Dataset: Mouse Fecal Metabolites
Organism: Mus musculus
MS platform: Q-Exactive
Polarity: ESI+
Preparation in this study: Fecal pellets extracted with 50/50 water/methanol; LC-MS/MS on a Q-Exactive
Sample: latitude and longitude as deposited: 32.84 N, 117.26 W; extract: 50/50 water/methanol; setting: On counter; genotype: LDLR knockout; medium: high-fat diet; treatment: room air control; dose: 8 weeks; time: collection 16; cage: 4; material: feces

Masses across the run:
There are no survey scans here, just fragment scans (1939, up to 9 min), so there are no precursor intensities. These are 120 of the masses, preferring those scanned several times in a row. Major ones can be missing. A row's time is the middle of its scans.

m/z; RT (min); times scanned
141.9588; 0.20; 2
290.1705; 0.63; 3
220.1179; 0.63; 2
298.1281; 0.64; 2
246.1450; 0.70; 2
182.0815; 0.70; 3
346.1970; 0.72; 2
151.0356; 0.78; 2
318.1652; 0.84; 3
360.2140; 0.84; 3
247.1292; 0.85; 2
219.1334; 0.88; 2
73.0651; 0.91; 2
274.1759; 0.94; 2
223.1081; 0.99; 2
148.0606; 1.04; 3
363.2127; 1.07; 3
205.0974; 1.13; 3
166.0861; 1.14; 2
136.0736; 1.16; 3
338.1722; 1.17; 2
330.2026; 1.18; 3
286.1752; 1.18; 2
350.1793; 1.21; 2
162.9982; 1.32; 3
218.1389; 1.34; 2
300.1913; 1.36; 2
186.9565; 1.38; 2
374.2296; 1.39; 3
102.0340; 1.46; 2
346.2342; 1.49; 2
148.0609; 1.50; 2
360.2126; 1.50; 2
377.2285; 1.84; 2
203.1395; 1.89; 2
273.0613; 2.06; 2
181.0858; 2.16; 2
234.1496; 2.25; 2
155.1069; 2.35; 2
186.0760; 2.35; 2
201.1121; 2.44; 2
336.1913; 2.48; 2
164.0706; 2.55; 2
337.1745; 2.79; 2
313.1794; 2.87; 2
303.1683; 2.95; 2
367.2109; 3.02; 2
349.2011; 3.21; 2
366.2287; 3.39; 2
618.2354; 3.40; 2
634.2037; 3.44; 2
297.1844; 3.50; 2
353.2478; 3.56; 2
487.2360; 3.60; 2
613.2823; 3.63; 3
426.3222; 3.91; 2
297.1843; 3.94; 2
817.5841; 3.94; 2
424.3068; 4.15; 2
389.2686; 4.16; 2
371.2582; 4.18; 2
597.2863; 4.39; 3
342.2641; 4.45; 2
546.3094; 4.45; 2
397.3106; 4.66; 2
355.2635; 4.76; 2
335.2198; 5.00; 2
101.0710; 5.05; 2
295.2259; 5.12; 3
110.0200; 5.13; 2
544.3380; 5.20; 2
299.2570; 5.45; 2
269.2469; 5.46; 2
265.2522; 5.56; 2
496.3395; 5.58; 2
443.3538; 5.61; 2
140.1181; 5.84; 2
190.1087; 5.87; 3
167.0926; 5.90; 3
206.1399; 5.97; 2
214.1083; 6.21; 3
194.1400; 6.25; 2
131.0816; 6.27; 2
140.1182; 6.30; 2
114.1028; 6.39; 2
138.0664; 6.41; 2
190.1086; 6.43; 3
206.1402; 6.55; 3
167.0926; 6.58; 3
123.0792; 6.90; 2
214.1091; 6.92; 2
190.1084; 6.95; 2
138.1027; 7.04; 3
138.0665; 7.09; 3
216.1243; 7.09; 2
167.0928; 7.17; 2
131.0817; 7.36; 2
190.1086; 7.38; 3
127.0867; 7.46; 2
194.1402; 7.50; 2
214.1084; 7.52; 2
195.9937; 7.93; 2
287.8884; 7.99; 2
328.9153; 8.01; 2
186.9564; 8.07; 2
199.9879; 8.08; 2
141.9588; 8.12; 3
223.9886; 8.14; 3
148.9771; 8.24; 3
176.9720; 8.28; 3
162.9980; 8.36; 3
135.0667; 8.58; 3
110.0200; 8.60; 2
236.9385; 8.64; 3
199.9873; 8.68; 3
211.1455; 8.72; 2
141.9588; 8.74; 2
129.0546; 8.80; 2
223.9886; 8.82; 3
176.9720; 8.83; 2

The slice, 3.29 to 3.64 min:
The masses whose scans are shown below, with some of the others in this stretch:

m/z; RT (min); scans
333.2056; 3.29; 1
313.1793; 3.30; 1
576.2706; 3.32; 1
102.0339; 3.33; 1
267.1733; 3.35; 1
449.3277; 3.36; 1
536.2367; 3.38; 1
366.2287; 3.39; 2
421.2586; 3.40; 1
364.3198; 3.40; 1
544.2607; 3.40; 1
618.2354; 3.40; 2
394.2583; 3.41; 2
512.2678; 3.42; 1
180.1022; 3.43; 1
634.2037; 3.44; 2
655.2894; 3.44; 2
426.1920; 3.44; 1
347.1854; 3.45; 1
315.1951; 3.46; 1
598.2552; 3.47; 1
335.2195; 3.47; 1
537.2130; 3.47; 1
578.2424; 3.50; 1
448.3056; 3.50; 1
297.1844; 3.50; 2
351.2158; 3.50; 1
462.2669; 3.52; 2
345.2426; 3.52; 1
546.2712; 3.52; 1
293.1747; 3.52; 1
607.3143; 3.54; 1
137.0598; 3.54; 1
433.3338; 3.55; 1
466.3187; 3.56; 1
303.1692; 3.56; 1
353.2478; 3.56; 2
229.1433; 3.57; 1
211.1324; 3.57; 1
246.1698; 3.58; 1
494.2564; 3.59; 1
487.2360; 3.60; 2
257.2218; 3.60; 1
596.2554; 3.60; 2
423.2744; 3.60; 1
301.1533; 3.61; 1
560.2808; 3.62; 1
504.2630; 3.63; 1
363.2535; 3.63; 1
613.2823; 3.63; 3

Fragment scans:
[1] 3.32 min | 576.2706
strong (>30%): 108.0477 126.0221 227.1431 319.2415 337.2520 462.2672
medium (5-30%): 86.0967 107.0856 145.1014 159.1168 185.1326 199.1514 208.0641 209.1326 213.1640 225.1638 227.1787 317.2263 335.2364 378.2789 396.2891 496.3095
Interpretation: Best ion formula, uncertain: C27H46NO8S2+. Estimated probability 0.80.
Peak assignments: 496.3095 C27H46NO5S+; 462.2672 C26H40NO4S+; 396.2891 C26H38NO2+; 378.2789 C26H36NO+; 337.2520 C24H33O+; 335.2364 C24H31O+; 319.2415 C24H31+; 317.2263 C24H29+; 227.1787 C17H23+; 227.1431 C16H19O+; 225.1638 C17H21+; 213.1640 C16H21+; 209.1326 C16H17+; 208.0641 C7H14NO4S+; 199.1514 C12H23S+; 185.1326 C14H17+; 159.1168 C12H15+; 145.1014 C11H13+; 126.0221 C2H8NO3S+; 108.0477 C3H10NOS+; 107.0856 C8H11+; 86.0967 C5H12N+

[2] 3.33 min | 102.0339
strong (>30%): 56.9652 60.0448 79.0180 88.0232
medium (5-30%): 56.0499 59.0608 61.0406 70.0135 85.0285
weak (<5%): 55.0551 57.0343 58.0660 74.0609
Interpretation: Unassigned.

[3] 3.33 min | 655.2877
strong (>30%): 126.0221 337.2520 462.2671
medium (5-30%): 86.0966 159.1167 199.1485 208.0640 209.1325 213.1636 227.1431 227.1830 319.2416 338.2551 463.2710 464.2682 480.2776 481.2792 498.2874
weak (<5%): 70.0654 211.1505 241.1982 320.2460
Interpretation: Ion C28H51N2O11S2+, likely [M+NH4]+ of C28H47NO11S2; structure open. Estimated probability 0.75. Likely class: Steroids and steroid derivatives.
Peak assignments: 498.2874 C26H44NO6S+; 227.1830 C14H27S+; 227.1431 C16H19O+; 213.1636 C16H21+; 208.0640 C7H14NO4S+; 199.1485 C15H19+; 159.1167 C12H15+; 126.0221 C2H8NO3S+; 86.0966 C5H12N+; 70.0654 C4H8N+

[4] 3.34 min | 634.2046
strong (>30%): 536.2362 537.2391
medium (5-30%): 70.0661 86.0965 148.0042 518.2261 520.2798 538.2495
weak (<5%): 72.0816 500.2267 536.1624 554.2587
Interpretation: Small ions: 86.0965 C5H12N+, 70.0661 C4H8N+.

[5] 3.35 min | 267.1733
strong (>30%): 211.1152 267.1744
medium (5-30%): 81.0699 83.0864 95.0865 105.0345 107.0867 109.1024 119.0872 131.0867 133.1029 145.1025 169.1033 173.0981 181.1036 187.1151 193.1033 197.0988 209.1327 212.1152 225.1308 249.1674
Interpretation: Ion formula C19H23O+; adduct and structure open. This scan alone may not settle the call. Some main peaks are unassigned, so the spectrum may be mixed.

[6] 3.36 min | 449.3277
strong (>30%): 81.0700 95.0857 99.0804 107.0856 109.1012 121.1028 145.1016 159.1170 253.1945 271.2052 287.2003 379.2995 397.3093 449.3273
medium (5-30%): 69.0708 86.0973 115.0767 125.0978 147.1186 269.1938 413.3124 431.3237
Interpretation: Small ions: 159.1170 C12H15+, 145.1016 C11H13+, 109.1012 C8H13+, 107.0856 C8H11+, 95.0857 C7H11+, 86.0973 C5H12N+, 81.0700 C6H9+, 69.0708 C5H9+. Often a marker: 86.0973 (leucine or isoleucine immonium); isomers are possible.

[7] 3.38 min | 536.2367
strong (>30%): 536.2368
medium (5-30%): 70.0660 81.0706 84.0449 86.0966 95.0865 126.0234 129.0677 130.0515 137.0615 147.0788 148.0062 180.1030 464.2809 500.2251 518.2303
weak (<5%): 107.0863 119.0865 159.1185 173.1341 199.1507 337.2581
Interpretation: Small ions: 119.0865 C9H11+, 107.0863 C8H11+, 95.0865 C7H11+, 86.0966 C5H12N+, 84.0449 C4H6NO+, 81.0706 C6H9+, 70.0660 C4H8N+. Often a marker: 86.0966 (leucine or isoleucine immonium), 84.0449 (glutamate or glutamine fragment), 70.0660 (proline immonium); isomers are possible.

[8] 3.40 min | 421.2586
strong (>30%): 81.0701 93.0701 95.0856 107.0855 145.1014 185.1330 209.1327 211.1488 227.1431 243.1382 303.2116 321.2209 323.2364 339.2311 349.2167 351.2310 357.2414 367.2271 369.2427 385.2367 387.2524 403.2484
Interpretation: Mass differences fit H2O to 403.2484, 2 H2O to 385.2367, 3 H2O to 367.2271, CH2O2 + H2O to 357.2414. Small ions: 145.1014 C11H13+, 107.0855 C8H11+, 95.0856 C7H11+, 93.0701 C7H9+, 81.0701 C6H9+.

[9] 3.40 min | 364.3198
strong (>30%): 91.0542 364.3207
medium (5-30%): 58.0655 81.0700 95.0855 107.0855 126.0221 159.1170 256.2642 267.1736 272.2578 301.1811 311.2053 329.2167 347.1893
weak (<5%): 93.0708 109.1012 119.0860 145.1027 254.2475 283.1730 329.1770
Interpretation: Best ion formula, uncertain: C23H42NO2+. Estimated probability 0.84.
Peak assignments: 364.3207 C23H42NO2+ (precursor); 272.2578 C16H34NO2+; 256.2642 C16H34NO+; 254.2475 C16H32NO+; 159.1170 C12H15+; 119.0860 C9H11+; 109.1012 C8H13+; 107.0855 C8H11+; 95.0855 C7H11+; 93.0708 C7H9+; 91.0542 C7H7+; 81.0700 C6H9+; 58.0655 C3H8N+

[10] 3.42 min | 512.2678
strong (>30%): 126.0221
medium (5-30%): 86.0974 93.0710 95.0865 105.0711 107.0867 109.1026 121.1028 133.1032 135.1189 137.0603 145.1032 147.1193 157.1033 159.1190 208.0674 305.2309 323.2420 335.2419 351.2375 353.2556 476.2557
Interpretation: Ion C26H42NO7S+, likely [M+H]+ of C26H41NO7S; structure open. Estimated probability 0.81. Likely class: Steroids and steroid derivatives.
Peak assignments: 147.1193 C8H19S+; 137.0603 C8H9O2+; 126.0221 C2H8NO3S+; 107.0867 C8H11+; 95.0865 C7H11+; 93.0710 C7H9+; 86.0974 C5H12N+

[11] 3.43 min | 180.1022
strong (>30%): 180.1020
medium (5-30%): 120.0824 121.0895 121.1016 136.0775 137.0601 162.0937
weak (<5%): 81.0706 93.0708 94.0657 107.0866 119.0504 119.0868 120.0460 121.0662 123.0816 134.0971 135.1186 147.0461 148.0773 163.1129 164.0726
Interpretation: Ion formula C10H14NO2+; adduct and structure open. This scan alone may not settle the call.

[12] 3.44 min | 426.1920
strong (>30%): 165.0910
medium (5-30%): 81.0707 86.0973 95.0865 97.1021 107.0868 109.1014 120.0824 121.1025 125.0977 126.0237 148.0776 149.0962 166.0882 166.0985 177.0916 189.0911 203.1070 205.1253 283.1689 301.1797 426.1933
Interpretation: Best ion formula, uncertain: C21H32NO6S+. This scan alone may not settle the call. Estimated probability 0.57.
Peak assignments: 426.1933 C21H32NO6S+ (precursor); 301.1797 C19H25O3+; 283.1689 C19H23O2+; 205.1253 C10H21O2S+; 203.1070 C13H15O2+; 189.0911 C12H13O2+; 177.0916 C11H13O2+; 165.0910 C10H13O2+; 149.0962 C10H13O+; 109.1014 C8H13+; 97.1021 C7H13+; 95.0865 C7H11+; 86.0973 C5H12N+; 81.0707 C6H9+

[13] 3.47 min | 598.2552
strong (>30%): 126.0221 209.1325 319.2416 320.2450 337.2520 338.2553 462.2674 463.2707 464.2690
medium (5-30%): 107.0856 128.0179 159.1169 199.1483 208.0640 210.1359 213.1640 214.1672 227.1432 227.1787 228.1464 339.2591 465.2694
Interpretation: Small ions: 159.1169 C12H15+, 107.0856 C8H11+.

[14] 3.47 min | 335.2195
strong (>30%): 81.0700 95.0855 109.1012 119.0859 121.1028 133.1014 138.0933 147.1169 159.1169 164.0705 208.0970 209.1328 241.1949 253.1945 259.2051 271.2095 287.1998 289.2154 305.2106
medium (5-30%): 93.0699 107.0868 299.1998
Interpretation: Ion C20H31O4+, likely [M+H]+ of C20H30O4; structure open. Estimated probability 0.80.
Peak assignments: 305.2106 C19H29O3+; 299.1998 C20H27O2+; 289.2154 C19H29O2+; 287.1998 C19H27O2+; 259.2051 C18H27O+; 253.1945 C19H25+; 241.1949 C18H25+; 159.1169 C12H15+; 147.1169 C11H15+; 133.1014 C10H13+; 119.0859 C9H11+; 109.1012 C8H13+; 95.0855 C7H11+; 93.0699 C7H9+; 81.0700 C6H9+

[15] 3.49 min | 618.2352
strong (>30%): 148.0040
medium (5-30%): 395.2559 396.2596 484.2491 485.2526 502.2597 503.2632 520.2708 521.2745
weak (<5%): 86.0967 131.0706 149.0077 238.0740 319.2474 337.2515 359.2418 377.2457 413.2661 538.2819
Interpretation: Tentatively 3-Sulfocholyltaurine, CC(CCC(=O)NCCS(=O)(=O)O)C1CCC2C3C(O)CC4CC(OS(=O)(=O)O)CCC4(C)C3CC(O)C12C or a related isomer (C26H45NO10S2, [M+Na]+). Estimated probability 0.52.
Peak assignments: 538.2819 C26H45NNaO7S+; 520.2708 C26H43NNaO6S+; 131.0706 C6H11O3+
Possible structures for C26H45NO10S2 [M+Na]+ (probability): 0.14 3-Sulfocholyltaurine, CC(CCC(=O)NCCS(=O)(=O)O)C1CCC2C3C(O)CC4CC(OS(=O)(=O)O)CCC4(C)C3CC(O)C12C; 0.09 CC(CCC(=O)NCCS(=O)(=O)O)C1CCC2C3C(OS(=O)(=O)O)CC4CC(O)CCC4(C)C3CC(O)C12C; 0.07 CC(CCC(=O)NCCS(=O)(=O)O)C1CCC2C3C(OS(=O)(=O)O)C(O)C4CC(O)CCC4(C)C3CCC12C; 0.70 not listed

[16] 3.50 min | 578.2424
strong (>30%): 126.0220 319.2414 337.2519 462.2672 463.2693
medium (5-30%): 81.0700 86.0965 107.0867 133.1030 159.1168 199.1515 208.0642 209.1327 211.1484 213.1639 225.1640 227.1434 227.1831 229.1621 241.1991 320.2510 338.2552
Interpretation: Tentatively 3-Sulfocholyltaurine, CC(CCC(=O)NCCS(=O)(=O)O)C1CCC2C3C(O)CC4CC(OS(=O)(=O)O)CCC4(C)C3CC(O)C12C or a related isomer (C26H45NO10S2, [M+H-H2O]+). Estimated probability 0.52. Likely class: Steroids and steroid derivatives.
Peak assignments: 462.2672 C22H40NO9+; 337.2519 C24H33O+; 320.2510 C24H32+•; 319.2414 C24H31+; 241.1991 C15H29S+; 229.1621 C13H25OS+; 227.1831 C14H27S+; 227.1434 C16H19O+; 225.1640 C17H21+; 213.1639 C16H21+; 211.1484 C16H19+; 209.1327 C16H17+; 208.0642 C7H14NO4S+; 199.1515 C12H23S+; 159.1168 C12H15+; 126.0220 C2H8NO3S+; 107.0867 C8H11+; 86.0965 C5H12N+; 81.0700 C6H9+
Possible structures (probability): 0.20 3-Sulfocholyltaurine, CC(CCC(=O)NCCS(=O)(=O)O)C1CCC2C3C(O)CC4CC(OS(=O)(=O)O)CCC4(C)C3CC(O)C12C as [M+H-H2O]+; 0.07 CC(CCC(=O)NCCS(=O)(=O)O)C1CCC2C3C(OS(=O)(=O)O)CC4CC(O)CCC4(C)C3CC(O)C12C as [M+H-H2O]+; 0.06 CC(CCC(=O)NCCS(=O)(=O)O)C1CCC2C3C(O)C=C4CC(OS(=O)(=O)O)CCC4(C)C3CCC12C as [M+H]+; 0.67 not listed

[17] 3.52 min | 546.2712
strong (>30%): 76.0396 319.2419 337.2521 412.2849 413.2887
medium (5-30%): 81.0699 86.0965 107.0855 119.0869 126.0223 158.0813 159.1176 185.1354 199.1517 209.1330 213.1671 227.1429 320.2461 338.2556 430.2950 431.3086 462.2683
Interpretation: Tentatively CC(CCC(=O)NCC(=O)O)C1CCC2C3C(O)CC4CC(OS(=O)(=O)O)CCC4(C)C3CC(O)C12C or a related isomer (C26H43NO9S, [M+H]+). Estimated probability 0.52. Likely class: Steroids and steroid derivatives.
Peak assignments: 412.2849 C23H40O6+•; 337.2521 C24H33O+; 319.2419 C24H31+; 227.1429 C16H19O+; 213.1671 C13H25S+; 209.1330 C16H17+; 199.1517 C12H23S+; 185.1354 C11H21S+; 159.1176 C12H15+; 158.0813 C7H12NO3+; 126.0223 C2H8NO3S+; 107.0855 C8H11+; 86.0965 C5H12N+; 81.0699 C6H9+; 76.0396 C2H6NO2+
Possible structures for C26H43NO9S [M+H]+ (probability): 0.20 CC(CCC(=O)NCC(=O)O)C1CCC2C3C(O)CC4CC(OS(=O)(=O)O)CCC4(C)C3CC(O)C12C; 0.06 CC(CCC(=O)NCC(=O)O)C1CCC2C3C(OS(=O)(=O)O)CC4CC(O)CCC4(C)C3CC(O)C12C; 0.74 not listed

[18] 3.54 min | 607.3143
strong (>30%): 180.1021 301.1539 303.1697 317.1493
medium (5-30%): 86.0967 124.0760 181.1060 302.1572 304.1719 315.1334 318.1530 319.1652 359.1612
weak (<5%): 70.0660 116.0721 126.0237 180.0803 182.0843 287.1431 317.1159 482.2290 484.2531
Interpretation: Ion C33H43N4O7+, likely [M+H]+ of C33H42N4O7; structure open. Estimated probability 0.75. Likely class: Tetrapyrroles and derivatives.
Peak assignments: 482.2290 C26H32N3O6+; 359.1612 C19H23N2O5+; 319.1652 C17H23N2O4+; 317.1493 C17H21N2O4+; 315.1334 C17H19N2O4+; 303.1697 C17H23N2O3+; 301.1539 C17H21N2O3+; 180.1021 C10H14NO2+; 124.0760 C7H10NO+; 86.0967 C5H12N+

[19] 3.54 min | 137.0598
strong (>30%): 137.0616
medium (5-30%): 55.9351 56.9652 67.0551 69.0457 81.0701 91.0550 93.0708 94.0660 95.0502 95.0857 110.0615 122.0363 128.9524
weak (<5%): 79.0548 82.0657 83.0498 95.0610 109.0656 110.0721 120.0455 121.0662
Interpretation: Mass differences fit CO to 109.0656, C2H2O to 95.0502, CO2 to 93.0708, CH2O2 to 91.0550. Small ions: 109.0656 C7H9O+, 95.0610 C5H7N2+, 95.0502 C6H7O+, 93.0708 C7H9+, 91.0550 C7H7+, 83.0498 C5H7O+, 81.0701 C6H9+, 79.0548 C6H7+, 69.0457 C3H5N2+, 67.0551 C5H7+. Often a marker: 91.0550 (benzyl or tropylium); isomers are possible.

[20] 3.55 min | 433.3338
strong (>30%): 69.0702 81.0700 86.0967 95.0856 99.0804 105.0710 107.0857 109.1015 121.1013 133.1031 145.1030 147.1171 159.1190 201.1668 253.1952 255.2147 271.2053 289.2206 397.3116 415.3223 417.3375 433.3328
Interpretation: Mass differences fit H2O to 415.3223, 2 H2O to 397.3116. Small ions: 147.1171 C11H15+, 121.1013 C9H13+, 109.1015 C8H13+, 107.0857 C8H11+, 105.0710 C8H9+, 95.0856 C7H11+, 86.0967 C5H12N+, 81.0700 C6H9+, 69.0702 C5H9+. Often a marker: 86.0967 (leucine or isoleucine immonium); isomers are possible.

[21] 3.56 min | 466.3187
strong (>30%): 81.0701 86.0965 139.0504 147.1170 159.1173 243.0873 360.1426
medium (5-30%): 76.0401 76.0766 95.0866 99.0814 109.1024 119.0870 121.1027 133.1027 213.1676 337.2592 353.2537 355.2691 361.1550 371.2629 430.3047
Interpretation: Ion formula C26H44NO6+; adduct and structure open. This scan alone may not settle the call.

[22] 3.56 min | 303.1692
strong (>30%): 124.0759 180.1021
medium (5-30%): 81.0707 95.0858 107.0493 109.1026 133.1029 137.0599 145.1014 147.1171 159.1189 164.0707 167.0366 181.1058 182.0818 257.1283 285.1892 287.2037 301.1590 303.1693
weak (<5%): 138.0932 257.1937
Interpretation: Best ion formula, uncertain: C17H23N2O3+. Estimated probability 0.74.
Peak assignments: 303.1693 C17H23N2O3+ (precursor); 257.1283 C15H17N2O2+; 182.0818 C9H12NO3+; 180.1021 C10H14NO2+; 164.0707 C9H10NO2+; 147.1171 C11H15+; 145.1014 C11H13+; 137.0599 C8H9O2+; 124.0759 C7H10NO+; 107.0493 C7H7O+; 95.0858 C7H11+; 81.0707 C6H9+

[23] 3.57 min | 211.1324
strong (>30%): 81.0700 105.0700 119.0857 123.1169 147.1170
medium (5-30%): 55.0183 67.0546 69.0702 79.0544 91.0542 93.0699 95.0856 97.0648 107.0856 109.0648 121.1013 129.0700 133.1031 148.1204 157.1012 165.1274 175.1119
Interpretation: Tentatively the lipid FA 12:2;O2 (C12H20O4, [M+H-H2O]+). Estimated probability 0.51.
Peak assignments: 175.1119 C12H15O+; 165.1274 C11H17O+; 157.1012 C12H13+; 147.1170 C11H15+; 129.0700 C10H9+; 123.1169 C9H15+; 121.1013 C9H13+; 119.0857 C9H11+; 109.0648 C7H9O+; 107.0856 C8H11+; 105.0700 C8H9+; 97.0648 C6H9O+; 95.0856 C7H11+; 93.0699 C7H9+; 91.0542 C7H7+; 81.0700 C6H9+; 79.0544 C6H7+; 69.0702 C5H9+; 67.0546 C5H7+; 55.0183 C3H3O+

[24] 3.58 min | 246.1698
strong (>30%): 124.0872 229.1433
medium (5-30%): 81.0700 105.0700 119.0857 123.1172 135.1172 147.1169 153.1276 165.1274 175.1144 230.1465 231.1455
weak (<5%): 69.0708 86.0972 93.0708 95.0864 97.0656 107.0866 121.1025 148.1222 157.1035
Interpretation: Appears at about the same time as scan 23, and the two masses fit one molecule, C12H20O4, as [M+H-H2O]+ there and [M+NH4]+ here. Tentatively the lipid FA 12:2;O2 (C12H20O4, [M+NH4]+). Estimated probability 0.57.
Peak assignments: 229.1433 C12H21O4+; 165.1274 C11H17O+; 153.1276 C10H17O+; 147.1169 C11H15+; 135.1172 C10H15+; 123.1172 C9H15+; 119.0857 C9H11+; 105.0700 C8H9+; 97.0656 C6H9O+; 95.0864 C7H11+; 81.0700 C6H9+

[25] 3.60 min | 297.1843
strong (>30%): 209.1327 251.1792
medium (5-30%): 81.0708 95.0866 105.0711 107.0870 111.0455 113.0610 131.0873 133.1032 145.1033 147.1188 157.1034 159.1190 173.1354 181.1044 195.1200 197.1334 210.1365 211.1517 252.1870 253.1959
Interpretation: Formula candidates: C20H25O2+ 0.87. If C20H25O2+: fragment formulas: 253.1959 C19H25+, 251.1792 C19H23+, 209.1327 C16H17+, 197.1334 C15H17+, 95.0866 C7H11+, 81.0708 C6H9+. Mass differences fit CO2 to 253.1959, CH2O2 to 251.1792.

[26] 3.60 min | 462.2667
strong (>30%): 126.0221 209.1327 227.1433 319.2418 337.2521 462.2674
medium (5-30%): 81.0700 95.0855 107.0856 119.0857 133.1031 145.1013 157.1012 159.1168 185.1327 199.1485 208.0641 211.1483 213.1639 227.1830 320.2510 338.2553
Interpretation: Best ion formula, uncertain: C26H40NO4S+. Estimated probability 0.64.
Peak assignments: 462.2674 C26H40NO4S+ (precursor); 337.2521 C24H33O+; 320.2510 C24H32+•; 319.2418 C24H31+; 227.1830 C14H27S+; 227.1433 C16H19O+; 213.1639 C16H21+; 211.1483 C16H19+; 209.1327 C16H17+; 208.0641 C7H14NO4S+; 199.1485 C15H19+; 185.1327 C14H17+; 159.1168 C12H15+; 157.1012 C12H13+; 145.1013 C11H13+; 126.0221 C2H8NO3S+; 119.0857 C9H11+; 107.0856 C8H11+; 95.0855 C7H11+; 81.0700 C6H9+

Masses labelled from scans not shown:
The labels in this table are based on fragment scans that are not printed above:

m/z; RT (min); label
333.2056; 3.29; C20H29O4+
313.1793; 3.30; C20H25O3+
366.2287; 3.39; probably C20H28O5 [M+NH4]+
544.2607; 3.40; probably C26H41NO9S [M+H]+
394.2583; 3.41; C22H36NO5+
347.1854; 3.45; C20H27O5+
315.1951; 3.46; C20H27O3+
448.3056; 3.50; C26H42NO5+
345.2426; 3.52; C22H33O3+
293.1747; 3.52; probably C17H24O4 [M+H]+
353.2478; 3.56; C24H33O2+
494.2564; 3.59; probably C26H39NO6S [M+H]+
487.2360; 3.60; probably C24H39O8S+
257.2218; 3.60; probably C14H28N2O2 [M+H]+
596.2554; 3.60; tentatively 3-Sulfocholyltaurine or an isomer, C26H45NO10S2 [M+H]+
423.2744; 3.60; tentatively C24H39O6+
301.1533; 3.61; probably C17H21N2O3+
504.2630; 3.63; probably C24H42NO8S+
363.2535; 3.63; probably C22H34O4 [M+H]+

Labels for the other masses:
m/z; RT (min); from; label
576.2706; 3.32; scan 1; tentatively C27H46NO8S2+
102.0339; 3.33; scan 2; unassigned
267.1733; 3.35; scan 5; probably C19H23O+ (the spectrum may be mixed)
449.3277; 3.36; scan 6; unassigned
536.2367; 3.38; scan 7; unassigned
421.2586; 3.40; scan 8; unassigned
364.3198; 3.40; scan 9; tentatively C23H42NO2+
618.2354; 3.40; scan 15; tentatively 3-Sulfocholyltaurine or an isomer, C26H45NO10S2 [M+Na]+
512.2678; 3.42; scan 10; probably C26H41NO7S [M+H]+
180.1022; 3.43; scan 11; probably C10H14NO2+
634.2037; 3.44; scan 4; unassigned
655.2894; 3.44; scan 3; probably C28H47NO11S2 [M+NH4]+
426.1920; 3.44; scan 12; tentatively C21H32NO6S+
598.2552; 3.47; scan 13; unassigned
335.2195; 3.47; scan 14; probably C20H30O4 [M+H]+
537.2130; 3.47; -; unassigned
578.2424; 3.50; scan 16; tentatively 3-Sulfocholyltaurine or an isomer, C26H45NO10S2 [M+H-H2O]+
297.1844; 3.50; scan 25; unassigned
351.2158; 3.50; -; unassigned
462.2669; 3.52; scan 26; tentatively C26H40NO4S+
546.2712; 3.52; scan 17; tentatively CC(CCC(=O)NCC(=O)O)C1CCC2C3C(O)CC4CC(OS(=O)(=O)O)CCC4(C)C3CC(O)C12C or an isomer, C26H43NO9S [M+H]+
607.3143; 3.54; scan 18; probably C33H42N4O7 [M+H]+
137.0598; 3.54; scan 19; unassigned
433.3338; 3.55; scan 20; unassigned
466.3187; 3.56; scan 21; probably C26H44NO6+
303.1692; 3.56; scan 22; tentatively C17H23N2O3+
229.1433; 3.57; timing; probably [M+H]+ of the molecule that gives 246.1698 (tentatively FA 12:2;O2)
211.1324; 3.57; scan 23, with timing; probably [M+H-H2O]+ of the molecule that gives 246.1698 (tentatively FA 12:2;O2)
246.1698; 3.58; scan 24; tentatively FA 12:2;O2, C12H20O4 [M+NH4]+
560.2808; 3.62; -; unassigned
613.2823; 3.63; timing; probably [M+NH4]+ of the molecule that gives 596.2554 (tentatively 3-Sulfocholyltaurine or an isomer)

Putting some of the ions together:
- At 3.58 min, 3 masses probably come from one molecule, tentatively FA 12:2;O2 (C12H20O4): 246.1698 [M+NH4]+, 229.1433 [M+H]+ and 211.1324 [M+H-H2O]+.
- At 3.60 min, 2 masses probably come from one molecule, tentatively 3-Sulfocholyltaurine or an isomer (C26H45NO10S2): 596.2554 [M+H]+ and 613.2823 [M+NH4]+.